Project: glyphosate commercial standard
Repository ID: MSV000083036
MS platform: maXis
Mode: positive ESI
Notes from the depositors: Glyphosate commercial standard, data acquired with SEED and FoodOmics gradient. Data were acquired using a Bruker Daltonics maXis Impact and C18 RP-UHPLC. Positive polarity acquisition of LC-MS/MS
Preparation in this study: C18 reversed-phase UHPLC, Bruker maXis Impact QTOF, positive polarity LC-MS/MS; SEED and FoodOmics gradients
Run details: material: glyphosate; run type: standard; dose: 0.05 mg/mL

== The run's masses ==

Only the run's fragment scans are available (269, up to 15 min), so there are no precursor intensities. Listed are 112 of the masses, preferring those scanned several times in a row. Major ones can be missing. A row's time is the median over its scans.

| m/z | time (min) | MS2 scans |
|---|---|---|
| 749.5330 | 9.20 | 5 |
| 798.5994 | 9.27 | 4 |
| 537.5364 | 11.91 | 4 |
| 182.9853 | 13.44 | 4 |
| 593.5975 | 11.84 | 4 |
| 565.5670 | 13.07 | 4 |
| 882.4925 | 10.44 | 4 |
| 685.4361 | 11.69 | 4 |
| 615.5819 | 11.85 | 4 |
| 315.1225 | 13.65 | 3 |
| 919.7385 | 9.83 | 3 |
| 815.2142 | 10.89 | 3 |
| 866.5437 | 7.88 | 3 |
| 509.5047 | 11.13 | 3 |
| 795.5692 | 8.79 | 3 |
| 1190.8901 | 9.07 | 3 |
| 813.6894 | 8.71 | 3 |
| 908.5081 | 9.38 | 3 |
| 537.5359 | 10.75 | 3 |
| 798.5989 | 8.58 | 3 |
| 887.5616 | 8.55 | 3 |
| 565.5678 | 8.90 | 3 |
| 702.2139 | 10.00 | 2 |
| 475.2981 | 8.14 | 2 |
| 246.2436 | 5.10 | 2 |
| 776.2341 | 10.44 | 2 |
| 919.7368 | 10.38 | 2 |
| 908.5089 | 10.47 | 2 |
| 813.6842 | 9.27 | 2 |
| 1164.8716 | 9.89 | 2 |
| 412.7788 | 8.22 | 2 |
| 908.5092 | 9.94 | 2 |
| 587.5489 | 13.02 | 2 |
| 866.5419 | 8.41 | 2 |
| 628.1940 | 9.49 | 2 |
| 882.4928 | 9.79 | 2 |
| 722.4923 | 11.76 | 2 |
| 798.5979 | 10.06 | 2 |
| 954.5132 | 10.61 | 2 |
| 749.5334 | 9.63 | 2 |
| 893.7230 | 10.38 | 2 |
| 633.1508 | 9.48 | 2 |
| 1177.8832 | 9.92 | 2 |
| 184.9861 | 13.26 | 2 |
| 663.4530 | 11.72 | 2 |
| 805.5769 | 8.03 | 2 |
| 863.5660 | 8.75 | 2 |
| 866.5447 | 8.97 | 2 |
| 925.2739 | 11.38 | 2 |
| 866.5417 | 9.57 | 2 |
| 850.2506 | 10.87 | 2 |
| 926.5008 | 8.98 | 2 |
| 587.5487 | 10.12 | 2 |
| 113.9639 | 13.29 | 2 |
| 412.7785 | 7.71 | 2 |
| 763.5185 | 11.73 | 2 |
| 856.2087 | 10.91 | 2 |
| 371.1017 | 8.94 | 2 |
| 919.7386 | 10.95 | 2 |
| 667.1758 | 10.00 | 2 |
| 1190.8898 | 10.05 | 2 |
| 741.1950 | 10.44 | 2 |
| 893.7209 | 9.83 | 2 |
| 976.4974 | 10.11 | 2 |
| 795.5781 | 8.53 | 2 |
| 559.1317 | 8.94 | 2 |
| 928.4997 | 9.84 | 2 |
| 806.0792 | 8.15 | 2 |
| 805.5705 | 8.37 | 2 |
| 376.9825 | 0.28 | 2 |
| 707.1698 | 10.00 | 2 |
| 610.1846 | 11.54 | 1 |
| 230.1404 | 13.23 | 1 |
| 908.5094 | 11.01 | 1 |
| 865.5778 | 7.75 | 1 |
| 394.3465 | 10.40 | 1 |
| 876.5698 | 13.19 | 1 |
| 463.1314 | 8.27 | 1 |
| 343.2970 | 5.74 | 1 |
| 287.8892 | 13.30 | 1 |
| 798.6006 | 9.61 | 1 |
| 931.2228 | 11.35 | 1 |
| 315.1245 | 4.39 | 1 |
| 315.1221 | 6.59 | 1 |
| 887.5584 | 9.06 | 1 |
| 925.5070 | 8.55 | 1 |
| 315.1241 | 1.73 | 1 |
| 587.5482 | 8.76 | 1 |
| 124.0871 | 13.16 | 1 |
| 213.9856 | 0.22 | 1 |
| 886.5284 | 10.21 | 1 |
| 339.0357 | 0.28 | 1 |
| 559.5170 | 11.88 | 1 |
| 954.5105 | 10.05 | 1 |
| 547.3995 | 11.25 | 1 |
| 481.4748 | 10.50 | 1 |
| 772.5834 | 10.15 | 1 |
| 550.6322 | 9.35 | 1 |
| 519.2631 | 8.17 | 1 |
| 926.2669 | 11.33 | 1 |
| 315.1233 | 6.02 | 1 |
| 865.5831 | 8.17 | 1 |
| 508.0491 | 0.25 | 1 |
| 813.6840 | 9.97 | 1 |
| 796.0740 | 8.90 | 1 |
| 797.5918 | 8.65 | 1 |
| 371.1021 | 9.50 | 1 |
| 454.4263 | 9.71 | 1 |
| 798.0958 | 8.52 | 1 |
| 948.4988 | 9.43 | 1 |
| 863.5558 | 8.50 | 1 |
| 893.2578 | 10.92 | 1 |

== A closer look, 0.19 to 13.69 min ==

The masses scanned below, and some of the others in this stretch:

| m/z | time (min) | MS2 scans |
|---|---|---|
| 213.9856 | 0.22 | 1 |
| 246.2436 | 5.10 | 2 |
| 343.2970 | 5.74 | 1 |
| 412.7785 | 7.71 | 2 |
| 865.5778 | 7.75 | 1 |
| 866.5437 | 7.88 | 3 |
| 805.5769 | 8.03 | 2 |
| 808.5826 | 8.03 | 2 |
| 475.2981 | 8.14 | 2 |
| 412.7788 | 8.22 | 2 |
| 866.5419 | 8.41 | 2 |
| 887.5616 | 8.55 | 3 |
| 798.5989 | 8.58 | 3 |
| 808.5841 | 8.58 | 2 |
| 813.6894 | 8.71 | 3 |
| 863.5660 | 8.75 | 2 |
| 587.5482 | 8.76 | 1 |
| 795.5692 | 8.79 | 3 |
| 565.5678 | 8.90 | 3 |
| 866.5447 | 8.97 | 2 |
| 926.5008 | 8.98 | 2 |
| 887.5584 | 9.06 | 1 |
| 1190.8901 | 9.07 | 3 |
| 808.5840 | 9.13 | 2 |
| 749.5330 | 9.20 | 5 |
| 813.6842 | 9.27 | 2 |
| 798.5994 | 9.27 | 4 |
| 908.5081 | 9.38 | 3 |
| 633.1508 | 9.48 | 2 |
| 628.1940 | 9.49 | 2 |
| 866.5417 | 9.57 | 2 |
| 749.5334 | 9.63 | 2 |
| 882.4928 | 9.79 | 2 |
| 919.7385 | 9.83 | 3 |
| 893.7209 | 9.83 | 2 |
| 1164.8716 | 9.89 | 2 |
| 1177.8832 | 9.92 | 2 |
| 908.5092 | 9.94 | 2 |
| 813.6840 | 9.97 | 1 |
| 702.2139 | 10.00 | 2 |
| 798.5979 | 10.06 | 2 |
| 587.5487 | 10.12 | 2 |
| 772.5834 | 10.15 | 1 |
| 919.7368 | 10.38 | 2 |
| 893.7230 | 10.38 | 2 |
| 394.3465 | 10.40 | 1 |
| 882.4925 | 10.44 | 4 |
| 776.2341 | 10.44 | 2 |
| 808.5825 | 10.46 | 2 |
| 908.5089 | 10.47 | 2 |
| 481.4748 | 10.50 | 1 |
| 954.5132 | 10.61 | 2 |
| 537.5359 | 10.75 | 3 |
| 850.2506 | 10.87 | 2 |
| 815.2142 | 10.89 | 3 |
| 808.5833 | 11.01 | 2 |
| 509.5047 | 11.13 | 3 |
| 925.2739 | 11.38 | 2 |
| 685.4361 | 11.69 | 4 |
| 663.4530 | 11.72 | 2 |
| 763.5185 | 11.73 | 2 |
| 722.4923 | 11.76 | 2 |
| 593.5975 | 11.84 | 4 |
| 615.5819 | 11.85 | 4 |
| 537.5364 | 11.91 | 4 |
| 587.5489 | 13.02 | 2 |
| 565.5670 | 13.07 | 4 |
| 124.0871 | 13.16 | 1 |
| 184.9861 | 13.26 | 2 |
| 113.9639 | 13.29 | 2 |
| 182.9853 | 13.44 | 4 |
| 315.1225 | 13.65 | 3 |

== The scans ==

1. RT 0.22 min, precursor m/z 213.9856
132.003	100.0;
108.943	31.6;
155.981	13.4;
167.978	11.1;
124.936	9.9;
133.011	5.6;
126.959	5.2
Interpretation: Likely inorganic or metal-containing ion. Estimated probability 0.80.

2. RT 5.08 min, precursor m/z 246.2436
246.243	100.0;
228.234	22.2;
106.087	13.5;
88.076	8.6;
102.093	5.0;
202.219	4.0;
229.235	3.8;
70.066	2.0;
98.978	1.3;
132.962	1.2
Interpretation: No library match. No formula scored well. Precursor loses H2O to 228.234.

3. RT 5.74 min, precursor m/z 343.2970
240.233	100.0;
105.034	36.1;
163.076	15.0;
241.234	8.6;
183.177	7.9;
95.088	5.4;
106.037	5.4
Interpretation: The ion is C19H39N2O3+. Estimated probability 1.00. Likely class: Carboxylic acids and derivatives.
Assigned peaks: 105.034 C7H5O+; 163.076 C10H11O2+; 240.233 C15H30NO+

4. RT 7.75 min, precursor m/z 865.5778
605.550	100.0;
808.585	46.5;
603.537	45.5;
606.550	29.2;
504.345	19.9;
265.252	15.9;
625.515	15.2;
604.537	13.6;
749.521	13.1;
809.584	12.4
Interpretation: C45H86O13P+; most likely C45H85O13P as [M+H]+. No structure assigned. Estimated probability 0.98. Likely class: Glycerophospholipids.
Assigned peaks: 265.252 C18H33O+; 603.537 C39H71O4+; 605.550 C39H73O4+; 625.515 C34H74O7P+

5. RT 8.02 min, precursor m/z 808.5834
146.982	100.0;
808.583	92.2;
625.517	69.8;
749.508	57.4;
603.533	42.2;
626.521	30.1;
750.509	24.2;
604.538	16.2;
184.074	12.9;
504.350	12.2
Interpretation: The ion is C44H84NNaO8P+. Estimated probability 0.95. Likely class: Glycerophospholipids.
Assigned peaks: 146.982 C2H5NaO4P+; 749.508 C41H75NaO8P+ (C3H9N lost); 808.583 C44H84NNaO8P+ (precursor)

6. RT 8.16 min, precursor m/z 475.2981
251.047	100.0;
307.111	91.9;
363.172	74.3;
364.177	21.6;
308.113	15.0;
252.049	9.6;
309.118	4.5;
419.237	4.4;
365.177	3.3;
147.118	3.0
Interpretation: C28H44O4P+; most likely C28H43O4P as [M+H]+. No structure assigned. Estimated probability 0.90. Likely class: Organic phosphoric acids and derivatives.
Assigned peaks: 251.047 C12H12O4P+; 307.111 C16H20O4P+; 363.172 C20H28O4P+

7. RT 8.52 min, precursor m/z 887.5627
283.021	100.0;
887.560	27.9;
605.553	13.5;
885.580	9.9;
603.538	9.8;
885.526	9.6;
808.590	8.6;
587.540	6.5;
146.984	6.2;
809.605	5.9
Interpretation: C45H85NaO13P+; most likely C45H85O13P as [M+Na]+. No structure assigned. Estimated probability 0.78. Likely class: Glycerophospholipids.
Assigned peaks: 146.984 C4H4O4P+; 605.553 C39H73O4+; 887.560 C45H85NaO13P+ (precursor)

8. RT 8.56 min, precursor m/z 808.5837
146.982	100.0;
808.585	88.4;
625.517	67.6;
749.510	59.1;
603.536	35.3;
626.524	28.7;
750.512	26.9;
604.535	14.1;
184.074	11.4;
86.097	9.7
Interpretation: The ion is C44H84NNaO8P+. Estimated probability 0.95.
Assigned peaks: 86.097 C5H12N+; 146.982 C2H5NaO4P+; 603.536 C39H71O4+; 626.524 C35H74NNaO4P+; 749.510 C41H75NaO8P+ (C3H9N lost); 808.585 C44H84NNaO8P+ (precursor)

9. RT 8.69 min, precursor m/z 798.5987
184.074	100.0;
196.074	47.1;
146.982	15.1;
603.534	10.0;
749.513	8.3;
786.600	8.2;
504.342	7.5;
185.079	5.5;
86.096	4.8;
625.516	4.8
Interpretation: C45H85NO8P+; most likely C45H84NO8P as [M+H]+. No structure assigned. Estimated probability 0.89.
Assigned peaks: 86.096 C5H12N+; 184.074 C5H15NO4P+; 196.074 C6H15NO4P+; 603.534 C39H71O4+; 625.516 C34H74O7P+

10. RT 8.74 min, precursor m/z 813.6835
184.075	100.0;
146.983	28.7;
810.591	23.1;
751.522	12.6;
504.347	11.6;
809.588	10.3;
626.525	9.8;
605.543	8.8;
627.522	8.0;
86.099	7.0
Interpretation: Tentative composition C47H94N2O6P+. The call may need more than this one scan.

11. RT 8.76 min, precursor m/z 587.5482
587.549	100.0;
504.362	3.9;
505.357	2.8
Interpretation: The ion is C36H72N2NaO2+. Another ion of the same compound would help confirm this.

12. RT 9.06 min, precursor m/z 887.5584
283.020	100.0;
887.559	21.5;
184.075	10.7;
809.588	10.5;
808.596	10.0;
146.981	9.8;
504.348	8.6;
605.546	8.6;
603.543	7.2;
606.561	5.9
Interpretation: C45H85NaO13P+; most likely C45H85O13P as [M+Na]+. No structure assigned. Estimated probability 0.94. Likely class: Glycerophospholipids.
Assigned peaks: 146.981 C2H5NaO4P+; 283.020 C6H13NaO9P+; 605.546 C37H74NaO4+; 887.559 C45H85NaO13P+ (precursor)

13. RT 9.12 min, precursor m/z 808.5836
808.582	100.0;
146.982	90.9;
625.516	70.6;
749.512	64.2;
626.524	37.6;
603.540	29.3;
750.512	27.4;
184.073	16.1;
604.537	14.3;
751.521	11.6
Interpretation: The ion is C44H84NNaO8P+. Estimated probability 0.95. Likely class: Glycerophospholipids.
Assigned peaks: 146.982 C2H5NaO4P+; 603.540 C42H69NO+•; 626.524 C35H74NNaO4P+; 749.512 C41H75NaO8P+ (C3H9N lost); 808.582 C44H84NNaO8P+ (precursor)

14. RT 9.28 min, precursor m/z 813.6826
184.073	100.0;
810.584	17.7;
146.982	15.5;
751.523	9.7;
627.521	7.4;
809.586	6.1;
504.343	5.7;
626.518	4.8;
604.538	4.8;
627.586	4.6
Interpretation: C47H94N2O6P+; most likely C47H93N2O6P as [M+H]+. No structure assigned. Estimated probability 0.86. Likely class: Sphingolipids.
Assigned peaks: 184.073 C5H15NO4P+; 627.521 C36H72N2O4P+; 627.586 C39H80O3P+

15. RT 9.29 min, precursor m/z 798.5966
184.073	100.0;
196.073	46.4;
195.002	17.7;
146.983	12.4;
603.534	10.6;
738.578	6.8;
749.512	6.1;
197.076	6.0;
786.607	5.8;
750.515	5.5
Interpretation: C45H85NO8P+; most likely C45H84NO8P as [M+H]+. No structure assigned. Estimated probability 0.87.
Assigned peaks: 184.073 C5H15NO4P+; 196.073 C6H15NO4P+; 603.534 C39H71O4+; 738.578 C43H81NO6P+ (C2H4O2 lost)

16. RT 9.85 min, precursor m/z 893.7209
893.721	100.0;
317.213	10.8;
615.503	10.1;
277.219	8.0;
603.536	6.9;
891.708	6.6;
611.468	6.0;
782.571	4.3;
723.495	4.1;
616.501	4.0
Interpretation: Tentative composition C55H98NaO7+. The call may need more than this one scan.

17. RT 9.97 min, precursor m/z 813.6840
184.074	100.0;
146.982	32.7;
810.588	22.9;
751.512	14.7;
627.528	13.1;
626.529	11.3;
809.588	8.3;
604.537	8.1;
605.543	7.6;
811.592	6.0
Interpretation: C47H94N2O6P+; most likely C47H93N2O6P as [M+H]+. No structure assigned. Estimated probability 0.90. Likely class: Sphingolipids.
Assigned peaks: 184.074 C5H15NO4P+; 626.529 C37H73NO4P+

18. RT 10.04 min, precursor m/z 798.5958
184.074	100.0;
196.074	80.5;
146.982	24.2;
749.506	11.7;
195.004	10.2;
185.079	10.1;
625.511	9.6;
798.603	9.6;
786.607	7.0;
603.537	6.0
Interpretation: C45H85NO8P+; most likely C45H84NO8P as [M+H]+. No structure assigned. Estimated probability 0.89.
Assigned peaks: 184.074 C5H15NO4P+; 196.074 C6H15NO4P+; 603.537 C39H71O4+; 798.603 C45H85NO8P+ (precursor)

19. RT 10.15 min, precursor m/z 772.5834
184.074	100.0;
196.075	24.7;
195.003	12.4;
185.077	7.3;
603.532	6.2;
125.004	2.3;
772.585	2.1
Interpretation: Formula only (level 4): ion C43H83NO8P+; adduct uncertain.
Assigned peaks: 184.074 C5H15NO4P+; 772.585 C43H83NO8P+ (precursor)

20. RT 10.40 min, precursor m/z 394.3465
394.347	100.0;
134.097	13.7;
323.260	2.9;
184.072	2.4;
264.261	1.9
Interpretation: [M+H]+ of C28H43N; best candidate, uncertain: DODPA, CC(C)(C)CC(C)(C)c1ccc(Nc2ccc(C(C)(C)CC(C)(C)C)cc2)cc1. Estimated probability 0.66. Likely class: Benzene and substituted derivatives. A better scan would help confirm this.
Ranked candidates for C28H43N [M+H]+: DODPA, CC(C)(C)CC(C)(C)c1ccc(Nc2ccc(C(C)(C)CC(C)(C)C)cc2)cc1: 0.66; CCCCCC(C)(C)c1ccc(Nc2ccc(C(C)(C)CCCCC)cc2)cc1: 0.11; CCC(C)(C)C(C)(C)c1ccc(Nc2ccc(C(C)(C)C(C)(C)CC)cc2)cc1: 0.04; not listed: 0.19
Assigned peaks: 134.097 C9H12N+; 323.260 C23H33N+•; 394.347 C28H44N+ (precursor)

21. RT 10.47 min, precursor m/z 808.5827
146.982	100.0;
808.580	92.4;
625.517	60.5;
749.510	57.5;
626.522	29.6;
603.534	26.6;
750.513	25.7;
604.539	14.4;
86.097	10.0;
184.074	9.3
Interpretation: C44H84NNaO8P+; most likely C44H84NO8P as [M+Na]+. No structure assigned. Estimated probability 0.71. Likely class: Glycerophospholipids.
Assigned peaks: 86.097 C5H12N+; 146.982 C2H5NaO4P+; 749.510 C41H75NaO8P+ (C3H9N lost); 808.580 C44H84NNaO8P+ (precursor)

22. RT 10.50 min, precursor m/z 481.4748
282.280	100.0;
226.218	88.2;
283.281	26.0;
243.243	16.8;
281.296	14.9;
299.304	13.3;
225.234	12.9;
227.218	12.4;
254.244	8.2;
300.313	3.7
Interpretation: C30H61N2O2+; most likely C30H60N2O2 as [M+H]+. No structure assigned. Estimated probability 0.97.
Ranked candidates for C30H60N2O2 [M+H]+: CCCCCCCCCCCCCCCC(=O)NCCNC(=O)CCCCCCCCCCC (in silico): 0.18; not listed: 0.82
Assigned peaks: 226.218 C14H28NO+; 243.243 C14H31N2O+; 281.296 C18H37N2+; 282.280 C18H36NO+

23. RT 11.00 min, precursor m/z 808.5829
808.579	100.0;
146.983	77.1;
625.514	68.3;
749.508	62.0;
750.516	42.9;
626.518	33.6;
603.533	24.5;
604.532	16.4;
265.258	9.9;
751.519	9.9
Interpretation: C44H84NNaO8P+; most likely C44H84NO8P as [M+Na]+. No structure assigned. Estimated probability 0.71. Likely class: Glycerophospholipids.
Assigned peaks: 146.983 C2H5NaO4P+; 604.532 C38H70NO4+; 749.508 C41H75NaO8P+ (C3H9N lost); 750.516 C41H76NaO8P+•; 808.579 C44H84NNaO8P+ (precursor)

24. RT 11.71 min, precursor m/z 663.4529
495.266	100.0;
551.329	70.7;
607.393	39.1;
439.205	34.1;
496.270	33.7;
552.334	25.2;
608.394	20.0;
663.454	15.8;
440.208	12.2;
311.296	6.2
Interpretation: [M+H]+, C42H63O4P, CC(C)(C)c1ccc(OP(=O)(Oc2ccc(C(C)(C)C)cc2C(C)(C)C)Oc2ccc(C(C)(C)C)cc2C(C)(C)C)c(C(C)(C)C)c1, Tris(2,4-di-tert-butylphenyl)phosphate [level 2].
Assigned peaks: 439.205 C26H32O4P+; 495.266 C30H40O4P+; 551.329 C34H48O4P+; 607.393 C38H56O4P+ (C4H8 lost); 663.454 C42H64O4P+ (precursor)

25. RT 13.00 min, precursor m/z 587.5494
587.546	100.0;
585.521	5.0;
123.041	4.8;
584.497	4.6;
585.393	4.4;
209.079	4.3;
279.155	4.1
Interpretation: The ion is C36H72N2NaO2+. Another ion of the same compound would help confirm this.

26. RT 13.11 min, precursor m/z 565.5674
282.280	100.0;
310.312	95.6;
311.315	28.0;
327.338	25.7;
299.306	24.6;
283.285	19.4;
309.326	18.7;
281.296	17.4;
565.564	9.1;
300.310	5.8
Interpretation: Tentatively N-[2-(hexadecanoylamino)ethyl]octadecanamide, CCCCCCCCCCCCCCCCCC(=O)NCCNC(=O)CCCCCCCCCCCCCCC or a related isomer (C36H72N2O2, [M+H]+). Estimated probability 0.52. Likely class: Fatty Acyls.
Ranked candidates for C36H72N2O2 [M+H]+: N-[2-(hexadecanoylamino)ethyl]octadecanamide, CCCCCCCCCCCCCCCCCC(=O)NCCNC(=O)CCCCCCCCCCCCCCC: 0.43; not listed: 0.57
Assigned peaks: 281.296 C18H37N2+; 282.280 C18H36NO+; 299.306 C18H39N2O+; 309.326 C20H41N2+; 310.312 C20H40NO+; 327.338 C20H43N2O+; 565.564 C36H73N2O2+ (precursor)

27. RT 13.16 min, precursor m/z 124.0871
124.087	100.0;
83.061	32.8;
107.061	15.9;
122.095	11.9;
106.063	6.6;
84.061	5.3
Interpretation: The ion is C6H10N3+. Estimated probability 1.00.
Assigned peaks: 83.061 C4H7N2+ (C2H3N lost); 107.061 C6H7N2+ (NH3 lost); 124.087 C6H10N3+ (precursor)

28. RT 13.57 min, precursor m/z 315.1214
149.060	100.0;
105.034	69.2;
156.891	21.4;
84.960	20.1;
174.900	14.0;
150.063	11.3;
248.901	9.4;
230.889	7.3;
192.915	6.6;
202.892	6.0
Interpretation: [M+H]+ of C18H18O5; best candidate, uncertain: Diethylene glycol dibenzoate, O=C(OCCOCCOC(=O)c1ccccc1)c1ccccc1. A better scan would help confirm this. Estimated probability 0.67.
Ranked candidates for C18H18O5 [M+H]+: Diethylene glycol dibenzoate, O=C(OCCOCCOC(=O)c1ccccc1)c1ccccc1: 0.67; not listed: 0.33
Assigned peaks: 105.034 C7H5O+; 149.060 C9H9O2+

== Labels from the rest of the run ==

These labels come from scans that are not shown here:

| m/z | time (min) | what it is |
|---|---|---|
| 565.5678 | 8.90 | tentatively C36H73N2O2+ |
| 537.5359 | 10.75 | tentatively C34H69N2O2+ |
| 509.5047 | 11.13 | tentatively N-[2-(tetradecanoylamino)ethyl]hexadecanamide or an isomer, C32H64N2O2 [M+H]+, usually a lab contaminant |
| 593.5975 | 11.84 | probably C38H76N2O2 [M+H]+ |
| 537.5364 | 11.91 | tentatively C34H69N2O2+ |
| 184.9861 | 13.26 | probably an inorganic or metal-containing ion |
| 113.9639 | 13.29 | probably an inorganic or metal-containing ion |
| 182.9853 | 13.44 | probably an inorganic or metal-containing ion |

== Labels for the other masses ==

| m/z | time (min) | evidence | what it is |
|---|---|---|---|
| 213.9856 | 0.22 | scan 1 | probably an inorganic or metal-containing ion |
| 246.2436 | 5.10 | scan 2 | unassigned |
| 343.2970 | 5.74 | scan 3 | C19H39N2O3+ |
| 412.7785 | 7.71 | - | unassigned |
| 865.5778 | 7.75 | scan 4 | probably C45H85O13P [M+H]+ |
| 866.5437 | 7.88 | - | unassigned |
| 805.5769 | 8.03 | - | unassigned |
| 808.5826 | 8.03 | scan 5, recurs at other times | C44H84NNaO8P+ (perhaps background, or a peak's tail) |
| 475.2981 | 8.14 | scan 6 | probably C28H43O4P [M+H]+ |
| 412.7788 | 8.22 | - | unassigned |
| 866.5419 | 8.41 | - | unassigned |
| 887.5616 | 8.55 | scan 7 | probably C45H85O13P [M+Na]+ |
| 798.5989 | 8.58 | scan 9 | probably C45H84NO8P [M+H]+ |
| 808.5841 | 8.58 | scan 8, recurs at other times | C44H84NNaO8P+ (perhaps background, or a peak's tail) |
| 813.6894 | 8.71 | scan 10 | tentatively C47H94N2O6P+ |
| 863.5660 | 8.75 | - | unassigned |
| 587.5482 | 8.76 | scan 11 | probably C36H72N2NaO2+ |
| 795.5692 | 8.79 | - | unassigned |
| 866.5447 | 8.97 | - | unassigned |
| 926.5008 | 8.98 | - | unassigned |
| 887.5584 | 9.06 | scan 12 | probably C45H85O13P [M+Na]+ |
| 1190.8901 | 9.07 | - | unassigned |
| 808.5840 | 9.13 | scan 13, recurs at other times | C44H84NNaO8P+ (perhaps background, or a peak's tail) |
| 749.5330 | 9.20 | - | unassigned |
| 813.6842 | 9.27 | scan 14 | probably C47H93N2O6P [M+H]+ |
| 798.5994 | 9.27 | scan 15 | probably C45H84NO8P [M+H]+ |
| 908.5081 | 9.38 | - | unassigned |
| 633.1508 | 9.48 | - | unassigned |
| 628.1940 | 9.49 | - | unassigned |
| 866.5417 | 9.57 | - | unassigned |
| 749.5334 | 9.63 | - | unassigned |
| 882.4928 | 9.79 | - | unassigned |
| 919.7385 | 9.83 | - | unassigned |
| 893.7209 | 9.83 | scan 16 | tentatively C55H98NaO7+ |
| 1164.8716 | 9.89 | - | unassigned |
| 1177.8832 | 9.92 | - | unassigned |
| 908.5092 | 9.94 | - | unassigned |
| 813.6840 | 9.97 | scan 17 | probably C47H93N2O6P [M+H]+ |
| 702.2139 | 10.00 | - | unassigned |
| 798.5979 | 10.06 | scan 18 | probably C45H84NO8P [M+H]+ |
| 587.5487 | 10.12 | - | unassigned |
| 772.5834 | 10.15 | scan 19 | C43H83NO8P+ |
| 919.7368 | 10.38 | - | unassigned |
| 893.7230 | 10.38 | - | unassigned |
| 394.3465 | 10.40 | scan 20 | tentatively DODPA, C28H43N [M+H]+, usually a lab contaminant |
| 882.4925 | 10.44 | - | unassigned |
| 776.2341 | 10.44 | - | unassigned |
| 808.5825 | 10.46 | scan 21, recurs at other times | probably C44H84NO8P [M+Na]+ (perhaps background, or a peak's tail) |
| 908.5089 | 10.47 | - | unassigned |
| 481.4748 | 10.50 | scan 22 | probably C30H60N2O2 [M+H]+ |
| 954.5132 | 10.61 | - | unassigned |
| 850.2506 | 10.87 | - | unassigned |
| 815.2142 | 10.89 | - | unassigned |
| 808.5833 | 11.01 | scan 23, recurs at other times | probably C44H84NO8P [M+Na]+ (perhaps background, or a peak's tail) |
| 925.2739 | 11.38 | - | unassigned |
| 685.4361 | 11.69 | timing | probably [M+Na]+ of the molecule that gives 663.4530 (putatively Tris(2,4-di-tert-butylphenyl)phosphate), usually a lab contaminant |
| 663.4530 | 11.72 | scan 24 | putatively Tris(2,4-di-tert-butylphenyl)phosphate, C42H63O4P [M+H]+, usually a lab contaminant |
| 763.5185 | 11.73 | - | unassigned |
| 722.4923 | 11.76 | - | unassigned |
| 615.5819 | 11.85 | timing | probably [M+Na]+ of the molecule that gives 593.5975 (C38H76N2O2) |
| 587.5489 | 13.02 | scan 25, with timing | probably [M+Na]+ of the molecule that gives 565.5670 (tentatively N-[2-(hexadecanoylamino)ethyl]octadecanamide or an isomer), usually a lab contaminant |
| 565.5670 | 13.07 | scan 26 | tentatively N-[2-(hexadecanoylamino)ethyl]octadecanamide or an isomer, C36H72N2O2 [M+H]+, usually a lab contaminant |
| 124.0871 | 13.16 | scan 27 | C6H10N3+ |
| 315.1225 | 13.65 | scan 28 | tentatively Diethylene glycol dibenzoate, C18H18O5 [M+H]+, usually a lab contaminant |

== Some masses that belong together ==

- At 11.72 min, 2 masses probably come from one molecule, putatively Tris(2,4-di-tert-butylphenyl)phosphate (C42H63O4P), usually a lab contaminant: 663.4530 [M+H]+ and 685.4361 [M+Na]+.
- At 11.84 min, 2 masses probably come from one molecule, C38H76N2O2: 593.5975 [M+H]+ and 615.5819 [M+Na]+.
- At 13.07 min, 2 masses probably come from one molecule, tentatively N-[2-(hexadecanoylamino)ethyl]octadecanamide or an isomer (C36H72N2O2), usually a lab contaminant: 565.5670 [M+H]+ and 587.5489 [M+Na]+.